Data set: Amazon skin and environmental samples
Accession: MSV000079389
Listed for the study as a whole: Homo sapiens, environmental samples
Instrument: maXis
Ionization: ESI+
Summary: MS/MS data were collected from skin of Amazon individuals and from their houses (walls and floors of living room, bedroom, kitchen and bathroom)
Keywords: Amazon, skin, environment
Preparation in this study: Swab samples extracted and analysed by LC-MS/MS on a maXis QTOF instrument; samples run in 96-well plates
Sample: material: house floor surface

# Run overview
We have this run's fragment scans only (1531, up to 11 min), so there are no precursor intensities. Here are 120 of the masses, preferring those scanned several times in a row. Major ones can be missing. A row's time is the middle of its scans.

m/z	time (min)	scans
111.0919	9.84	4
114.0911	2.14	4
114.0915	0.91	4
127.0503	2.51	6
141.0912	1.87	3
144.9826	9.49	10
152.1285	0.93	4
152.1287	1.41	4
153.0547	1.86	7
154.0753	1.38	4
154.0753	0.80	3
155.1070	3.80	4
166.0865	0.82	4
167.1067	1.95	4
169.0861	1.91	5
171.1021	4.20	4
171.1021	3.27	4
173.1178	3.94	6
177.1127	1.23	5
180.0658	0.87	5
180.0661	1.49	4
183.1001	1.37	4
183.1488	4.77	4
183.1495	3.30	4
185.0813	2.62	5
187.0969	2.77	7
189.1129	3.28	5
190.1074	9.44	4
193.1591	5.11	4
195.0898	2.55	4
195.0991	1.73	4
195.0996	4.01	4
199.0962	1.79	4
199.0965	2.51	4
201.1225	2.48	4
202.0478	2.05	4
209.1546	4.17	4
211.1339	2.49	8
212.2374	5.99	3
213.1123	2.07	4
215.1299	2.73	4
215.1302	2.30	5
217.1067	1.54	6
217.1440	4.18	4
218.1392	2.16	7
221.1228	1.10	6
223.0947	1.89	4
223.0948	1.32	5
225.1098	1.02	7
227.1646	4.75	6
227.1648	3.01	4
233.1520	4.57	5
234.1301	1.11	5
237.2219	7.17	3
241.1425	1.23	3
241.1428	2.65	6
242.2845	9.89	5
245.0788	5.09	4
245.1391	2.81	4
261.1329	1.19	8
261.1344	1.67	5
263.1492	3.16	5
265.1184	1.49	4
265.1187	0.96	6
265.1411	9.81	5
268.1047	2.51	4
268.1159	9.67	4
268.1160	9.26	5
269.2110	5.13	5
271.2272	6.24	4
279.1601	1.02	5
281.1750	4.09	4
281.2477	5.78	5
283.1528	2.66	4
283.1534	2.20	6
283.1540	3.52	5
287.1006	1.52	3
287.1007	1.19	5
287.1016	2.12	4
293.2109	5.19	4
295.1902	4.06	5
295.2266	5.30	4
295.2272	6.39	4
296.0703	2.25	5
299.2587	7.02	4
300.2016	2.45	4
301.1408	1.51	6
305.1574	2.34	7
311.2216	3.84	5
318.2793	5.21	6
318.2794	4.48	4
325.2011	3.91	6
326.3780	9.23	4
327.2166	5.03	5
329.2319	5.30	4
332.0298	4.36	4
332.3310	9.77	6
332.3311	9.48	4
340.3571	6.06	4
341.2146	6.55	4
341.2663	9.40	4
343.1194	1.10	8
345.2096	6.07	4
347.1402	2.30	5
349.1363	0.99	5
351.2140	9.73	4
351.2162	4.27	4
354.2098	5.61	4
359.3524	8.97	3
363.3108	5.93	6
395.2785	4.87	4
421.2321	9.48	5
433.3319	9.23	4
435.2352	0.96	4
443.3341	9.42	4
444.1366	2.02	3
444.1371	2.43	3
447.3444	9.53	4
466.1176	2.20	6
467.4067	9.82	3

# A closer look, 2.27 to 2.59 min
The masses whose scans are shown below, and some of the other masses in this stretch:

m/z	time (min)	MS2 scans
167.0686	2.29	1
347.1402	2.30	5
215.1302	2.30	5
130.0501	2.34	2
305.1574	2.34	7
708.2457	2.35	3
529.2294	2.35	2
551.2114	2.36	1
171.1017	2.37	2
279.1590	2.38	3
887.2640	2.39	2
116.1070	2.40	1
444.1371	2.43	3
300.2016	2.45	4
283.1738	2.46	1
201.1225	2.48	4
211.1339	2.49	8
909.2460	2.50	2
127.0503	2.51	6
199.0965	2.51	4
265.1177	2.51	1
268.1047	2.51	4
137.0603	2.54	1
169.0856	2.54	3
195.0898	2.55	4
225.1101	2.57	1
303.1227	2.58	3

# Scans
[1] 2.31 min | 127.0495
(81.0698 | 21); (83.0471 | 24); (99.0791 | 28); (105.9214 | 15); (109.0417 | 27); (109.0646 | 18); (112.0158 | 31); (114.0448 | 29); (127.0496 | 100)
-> Ion formula probably C5H7N2O2+. This scan alone may not settle the call.

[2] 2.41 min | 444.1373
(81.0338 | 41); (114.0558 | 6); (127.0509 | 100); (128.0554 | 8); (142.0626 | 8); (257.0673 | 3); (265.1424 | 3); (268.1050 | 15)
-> C16H22N5O10+; most likely C16H21N5O10 as [M+H]+. No structure assigned. Confidence 0.96.
Peaks:
  81.0338: C5H5O+
  114.0558: C5H8NO2+
  127.0509: C5H7N2O2+
  268.1050: C10H14N5O4+
Possible structures for C16H21N5O10 [M+H]+ (probability):
  Cc1cn(C2CC(N=[N+]=[N-])C(COC3OC(C(=O)O)C(O)C(O)C3O)O2)c(=O)[nH]c1=O (35%)
  Cc1cn(C2CC(N=[N+]=[N-])C(COC(=O)C(O)C(O)C(O)C(O)C=O)O2)c(=O)[nH]c1=O (9%)
  other (56%)

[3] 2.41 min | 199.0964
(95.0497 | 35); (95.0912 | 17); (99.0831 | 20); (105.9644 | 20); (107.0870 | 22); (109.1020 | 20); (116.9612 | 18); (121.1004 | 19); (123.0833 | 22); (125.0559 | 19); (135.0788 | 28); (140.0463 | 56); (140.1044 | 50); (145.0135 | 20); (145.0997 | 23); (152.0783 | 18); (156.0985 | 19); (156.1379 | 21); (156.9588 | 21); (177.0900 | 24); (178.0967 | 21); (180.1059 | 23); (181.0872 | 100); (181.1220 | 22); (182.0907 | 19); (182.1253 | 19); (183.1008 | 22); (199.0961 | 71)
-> Composition C10H15O4+; not identified further. Much of the strong signal is not assigned to this ion.

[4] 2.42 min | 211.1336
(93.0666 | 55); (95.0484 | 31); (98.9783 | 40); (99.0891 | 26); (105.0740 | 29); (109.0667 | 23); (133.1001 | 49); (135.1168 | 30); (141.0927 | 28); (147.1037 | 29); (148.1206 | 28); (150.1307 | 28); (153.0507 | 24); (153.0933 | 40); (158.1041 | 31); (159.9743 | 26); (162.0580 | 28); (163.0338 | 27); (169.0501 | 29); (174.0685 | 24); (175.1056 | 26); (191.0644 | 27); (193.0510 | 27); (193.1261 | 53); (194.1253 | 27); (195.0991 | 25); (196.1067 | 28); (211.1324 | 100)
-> Composition C12H19O3+; not identified further. Much of the strong signal is not assigned to this ion.

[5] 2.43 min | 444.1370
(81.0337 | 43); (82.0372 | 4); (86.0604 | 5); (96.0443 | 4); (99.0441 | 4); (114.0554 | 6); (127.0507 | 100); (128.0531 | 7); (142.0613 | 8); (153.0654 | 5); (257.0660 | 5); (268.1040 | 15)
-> C16H22N5O10+; most likely C16H21N5O10 as [M+H]+. No structure assigned. Confidence 0.96.
Peaks:
  81.0337: C5H5O+
  86.0604: C4H8NO+
  96.0443: C5H6NO+
  114.0554: C5H8NO2+
  127.0507: C5H7N2O2+
  142.0613: C5H8N3O2+
  153.0654: C7H9N2O2+
  257.0660: C11H13O7+
  268.1040: C10H14N5O4+
Possible structures for C16H21N5O10 [M+H]+ (probability):
  Cc1cn(C2CC(N=[N+]=[N-])C(COC3OC(C(=O)O)C(O)C(O)C3O)O2)c(=O)[nH]c1=O (35%)
  Cc1cn(C2CC(N=[N+]=[N-])C(COC(=O)C(O)C(O)C(O)C(O)C=O)O2)c(=O)[nH]c1=O (9%)
  other (56%)

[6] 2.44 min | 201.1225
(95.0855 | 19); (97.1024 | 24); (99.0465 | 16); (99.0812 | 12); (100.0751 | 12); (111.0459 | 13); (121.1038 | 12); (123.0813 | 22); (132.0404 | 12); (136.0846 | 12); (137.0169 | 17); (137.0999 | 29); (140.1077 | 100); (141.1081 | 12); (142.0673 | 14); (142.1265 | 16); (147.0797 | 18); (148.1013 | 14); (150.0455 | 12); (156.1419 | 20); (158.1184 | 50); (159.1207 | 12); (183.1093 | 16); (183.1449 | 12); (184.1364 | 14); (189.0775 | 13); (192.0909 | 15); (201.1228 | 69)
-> Ion formula probably C9H17N2O3+. The call may need more than this one scan. Much of the strong signal is not assigned to this ion.

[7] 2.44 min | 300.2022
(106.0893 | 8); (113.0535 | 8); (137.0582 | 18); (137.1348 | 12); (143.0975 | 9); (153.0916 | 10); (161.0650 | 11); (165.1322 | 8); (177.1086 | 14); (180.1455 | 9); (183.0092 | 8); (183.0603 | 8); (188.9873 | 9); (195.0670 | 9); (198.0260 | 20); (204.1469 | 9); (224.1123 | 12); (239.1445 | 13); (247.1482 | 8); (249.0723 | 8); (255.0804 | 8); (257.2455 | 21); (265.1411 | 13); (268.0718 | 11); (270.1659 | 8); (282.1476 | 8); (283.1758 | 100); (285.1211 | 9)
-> Composition C12H30NO7+; not identified further. This scan alone may not settle the call.

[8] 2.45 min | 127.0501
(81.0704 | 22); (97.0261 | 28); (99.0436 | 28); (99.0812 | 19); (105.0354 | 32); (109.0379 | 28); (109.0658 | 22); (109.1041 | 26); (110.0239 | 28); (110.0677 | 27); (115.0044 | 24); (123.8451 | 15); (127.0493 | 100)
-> Ion formula probably C5H7N2O2+. May be an in-source fragment.

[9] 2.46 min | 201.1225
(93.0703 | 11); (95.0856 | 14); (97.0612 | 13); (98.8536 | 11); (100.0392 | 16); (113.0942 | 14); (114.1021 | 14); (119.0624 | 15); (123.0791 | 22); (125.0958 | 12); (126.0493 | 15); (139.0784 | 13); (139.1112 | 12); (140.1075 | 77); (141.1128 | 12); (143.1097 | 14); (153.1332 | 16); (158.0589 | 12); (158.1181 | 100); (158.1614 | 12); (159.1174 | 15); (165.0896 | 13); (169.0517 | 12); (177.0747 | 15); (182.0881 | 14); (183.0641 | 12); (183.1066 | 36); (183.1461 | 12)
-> Ion formula probably C9H17N2O3+. The call may need more than this one scan.

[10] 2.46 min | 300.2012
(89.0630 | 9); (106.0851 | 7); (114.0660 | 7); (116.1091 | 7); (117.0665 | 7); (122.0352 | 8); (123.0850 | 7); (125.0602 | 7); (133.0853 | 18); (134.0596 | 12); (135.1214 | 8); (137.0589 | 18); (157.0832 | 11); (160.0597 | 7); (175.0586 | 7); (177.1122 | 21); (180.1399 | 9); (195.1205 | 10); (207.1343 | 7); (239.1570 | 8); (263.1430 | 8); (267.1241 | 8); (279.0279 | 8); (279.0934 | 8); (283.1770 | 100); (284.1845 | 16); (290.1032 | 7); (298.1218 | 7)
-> [M+NH4]+ of C12H26O7; best candidate, uncertain: Hexaethylene glycol, OCCOCCOCCOCCOCCOCCO. This scan alone may not settle the call. Confidence 0.70.
Peaks:
  125.0602: C7H9O2+
  133.0853: C6H13O3+
  137.0589: C8H9O2+
  160.0597: C6H10NO4+
  283.1770: C12H27O7+ (loss of NH3)
Possible structures for C12H26O7 [M+NH4]+ (probability):
  Hexaethylene glycol, OCCOCCOCCOCCOCCOCCO (70%)
  other (30%)

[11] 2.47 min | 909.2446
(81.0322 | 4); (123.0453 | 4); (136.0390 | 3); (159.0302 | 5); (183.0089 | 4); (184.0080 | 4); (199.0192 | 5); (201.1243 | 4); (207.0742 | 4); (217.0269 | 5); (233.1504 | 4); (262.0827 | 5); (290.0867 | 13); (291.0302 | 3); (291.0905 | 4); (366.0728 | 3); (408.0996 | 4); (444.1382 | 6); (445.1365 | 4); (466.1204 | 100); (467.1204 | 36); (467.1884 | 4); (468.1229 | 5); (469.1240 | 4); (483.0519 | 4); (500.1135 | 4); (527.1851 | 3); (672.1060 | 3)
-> Comes out with scan 2, and the two masses fit one molecule, C16H21N5O10, as [M+H]+ there and [2M+Na]+ here. The ion is then C32H42N10NaO20+.

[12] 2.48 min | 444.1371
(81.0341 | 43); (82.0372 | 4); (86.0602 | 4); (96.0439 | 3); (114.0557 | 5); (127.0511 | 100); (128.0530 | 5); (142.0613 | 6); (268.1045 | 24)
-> C16H22N5O10+; most likely C16H21N5O10 as [M+H]+. No structure assigned. Confidence 0.96.
Peaks:
  81.0341: C5H5O+
  114.0557: C5H8NO2+
  127.0511: C5H7N2O2+
  142.0613: C5H8N3O2+
  268.1045: C10H14N5O4+
Possible structures for C16H21N5O10 [M+H]+ (probability):
  Cc1cn(C2CC(N=[N+]=[N-])C(COC3OC(C(=O)O)C(O)C(O)C3O)O2)c(=O)[nH]c1=O (35%)
  Cc1cn(C2CC(N=[N+]=[N-])C(COC(=O)C(O)C(O)C(O)C(O)C=O)O2)c(=O)[nH]c1=O (9%)
  other (56%)

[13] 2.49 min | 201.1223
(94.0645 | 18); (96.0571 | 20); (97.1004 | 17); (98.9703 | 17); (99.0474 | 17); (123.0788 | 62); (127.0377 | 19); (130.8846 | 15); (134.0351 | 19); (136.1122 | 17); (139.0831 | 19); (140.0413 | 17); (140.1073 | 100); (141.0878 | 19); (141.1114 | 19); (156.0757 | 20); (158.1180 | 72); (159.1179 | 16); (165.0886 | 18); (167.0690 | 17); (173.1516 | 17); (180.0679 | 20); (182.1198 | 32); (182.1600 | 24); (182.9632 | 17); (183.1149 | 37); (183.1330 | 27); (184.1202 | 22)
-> Ion formula probably C9H17N2O3+. The call may need more than this one scan. Much of the strong signal is not assigned to this ion.

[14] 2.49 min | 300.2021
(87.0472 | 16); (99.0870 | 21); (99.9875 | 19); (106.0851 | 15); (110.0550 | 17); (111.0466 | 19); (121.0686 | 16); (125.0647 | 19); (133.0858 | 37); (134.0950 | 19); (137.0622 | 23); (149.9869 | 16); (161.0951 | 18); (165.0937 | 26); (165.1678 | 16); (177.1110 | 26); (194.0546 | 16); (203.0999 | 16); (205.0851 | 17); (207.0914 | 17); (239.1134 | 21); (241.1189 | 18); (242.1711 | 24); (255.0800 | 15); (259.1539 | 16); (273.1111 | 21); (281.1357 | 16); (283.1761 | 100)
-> Composition C12H30NO7+; not identified further. This scan alone may not settle the call. Much of the strong signal is not assigned to this ion.

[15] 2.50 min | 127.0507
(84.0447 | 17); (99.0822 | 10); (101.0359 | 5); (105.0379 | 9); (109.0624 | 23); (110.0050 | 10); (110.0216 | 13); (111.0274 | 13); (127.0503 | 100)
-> Composition C5H7N2O2+; not identified further. May be an in-source fragment.

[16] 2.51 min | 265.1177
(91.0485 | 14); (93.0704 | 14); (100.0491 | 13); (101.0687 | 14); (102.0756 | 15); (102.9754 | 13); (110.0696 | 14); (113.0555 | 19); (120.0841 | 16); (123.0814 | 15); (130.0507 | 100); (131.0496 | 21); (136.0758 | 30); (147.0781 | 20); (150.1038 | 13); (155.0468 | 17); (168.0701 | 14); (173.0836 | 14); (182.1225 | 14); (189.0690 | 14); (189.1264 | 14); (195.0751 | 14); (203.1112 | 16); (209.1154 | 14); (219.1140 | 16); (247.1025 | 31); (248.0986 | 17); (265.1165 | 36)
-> Tentatively Phenylacetylglutamine, NC(=O)CCC(NC(=O)Cc1ccccc1)C(=O)O or a related isomer (C13H16N2O4, [M+H]+).

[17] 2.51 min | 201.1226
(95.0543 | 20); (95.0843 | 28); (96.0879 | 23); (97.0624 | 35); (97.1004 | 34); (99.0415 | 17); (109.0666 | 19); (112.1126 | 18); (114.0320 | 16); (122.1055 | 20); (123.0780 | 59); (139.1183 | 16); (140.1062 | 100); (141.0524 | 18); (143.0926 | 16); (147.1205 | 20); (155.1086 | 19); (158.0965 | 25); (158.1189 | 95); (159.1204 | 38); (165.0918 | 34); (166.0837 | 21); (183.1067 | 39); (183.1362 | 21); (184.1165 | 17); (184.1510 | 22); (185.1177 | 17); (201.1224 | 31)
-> Ion formula probably C9H17N2O3+. The call may need more than this one scan. Much of the strong signal is not assigned to this ion.

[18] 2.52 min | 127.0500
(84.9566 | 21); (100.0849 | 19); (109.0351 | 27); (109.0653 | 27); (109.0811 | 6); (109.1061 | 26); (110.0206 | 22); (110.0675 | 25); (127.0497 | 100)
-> Composition C5H7N2O2+; not identified further. May be an in-source fragment.

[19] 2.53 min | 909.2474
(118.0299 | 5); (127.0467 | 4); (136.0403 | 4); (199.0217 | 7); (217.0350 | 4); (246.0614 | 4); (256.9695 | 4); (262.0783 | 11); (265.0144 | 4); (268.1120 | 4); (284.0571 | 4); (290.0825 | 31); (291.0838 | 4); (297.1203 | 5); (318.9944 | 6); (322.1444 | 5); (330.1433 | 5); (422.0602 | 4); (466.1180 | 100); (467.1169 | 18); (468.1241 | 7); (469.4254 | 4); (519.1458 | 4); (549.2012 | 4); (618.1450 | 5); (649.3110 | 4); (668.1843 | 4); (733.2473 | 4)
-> Elutes with scan 2, and the two masses fit one molecule, C16H21N5O10, as [M+H]+ there and [2M+Na]+ here. That would make the ion C32H42N10NaO20+.
Peaks:
  136.0403: C7H6NO2+

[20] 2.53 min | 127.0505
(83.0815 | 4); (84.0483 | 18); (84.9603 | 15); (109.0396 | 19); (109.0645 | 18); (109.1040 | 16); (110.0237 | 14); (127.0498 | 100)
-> Composition C5H7N2O2+; not identified further. May be an in-source fragment.

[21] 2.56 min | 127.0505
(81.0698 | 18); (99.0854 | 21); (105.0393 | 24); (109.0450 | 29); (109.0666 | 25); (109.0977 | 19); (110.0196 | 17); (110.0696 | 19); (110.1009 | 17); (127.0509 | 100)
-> Ion formula probably C5H7N2O2+. Much of the strong signal is not assigned to this ion.

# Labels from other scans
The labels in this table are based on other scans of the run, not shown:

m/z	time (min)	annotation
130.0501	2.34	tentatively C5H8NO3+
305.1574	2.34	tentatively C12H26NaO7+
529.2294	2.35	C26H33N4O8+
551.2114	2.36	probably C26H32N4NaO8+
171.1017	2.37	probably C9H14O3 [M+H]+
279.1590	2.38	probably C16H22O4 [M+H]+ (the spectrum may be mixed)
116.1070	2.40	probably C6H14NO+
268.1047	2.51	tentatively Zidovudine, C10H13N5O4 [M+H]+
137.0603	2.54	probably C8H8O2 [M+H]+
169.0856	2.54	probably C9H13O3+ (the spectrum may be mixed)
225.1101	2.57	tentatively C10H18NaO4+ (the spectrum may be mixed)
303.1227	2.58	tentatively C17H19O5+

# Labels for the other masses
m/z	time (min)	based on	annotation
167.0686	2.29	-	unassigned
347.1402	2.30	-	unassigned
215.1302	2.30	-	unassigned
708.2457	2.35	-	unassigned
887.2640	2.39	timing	probably [2M+H]+ of the molecule that gives 444.1371 (C16H21N5O10)
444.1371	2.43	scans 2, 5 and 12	probably C16H21N5O10 [M+H]+
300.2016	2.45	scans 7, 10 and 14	tentatively Hexaethylene glycol, C12H26O7 [M+NH4]+, usually a lab contaminant
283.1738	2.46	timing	probably [M+H]+ of the molecule that gives 300.2016 (tentatively Hexaethylene glycol), usually a lab contaminant
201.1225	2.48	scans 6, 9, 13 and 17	tentatively C9H17N2O3+ (the spectrum may be mixed)
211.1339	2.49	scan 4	probably C12H19O3+ (the spectrum may be mixed)
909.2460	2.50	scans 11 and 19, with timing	probably [2M+Na]+ of the molecule that gives 444.1371 (C16H21N5O10)
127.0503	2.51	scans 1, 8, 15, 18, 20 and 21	tentatively C5H7N2O2+
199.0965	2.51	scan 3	probably C10H15O4+ (the spectrum may be mixed)
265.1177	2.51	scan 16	tentatively Phenylacetylglutamine or an isomer, C13H16N2O4 [M+H]+
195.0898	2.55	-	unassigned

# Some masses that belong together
- At 2.43 min, 3 masses probably come from one molecule, C16H21N5O10: 444.1371 [M+H]+, 887.2640 [2M+H]+ and 909.2460 [2M+Na]+.
- At 2.45 min, 2 masses probably come from one molecule, tentatively Hexaethylene glycol (C12H26O7), usually a lab contaminant: 300.2016 [M+NH4]+ and 283.1738 [M+H]+.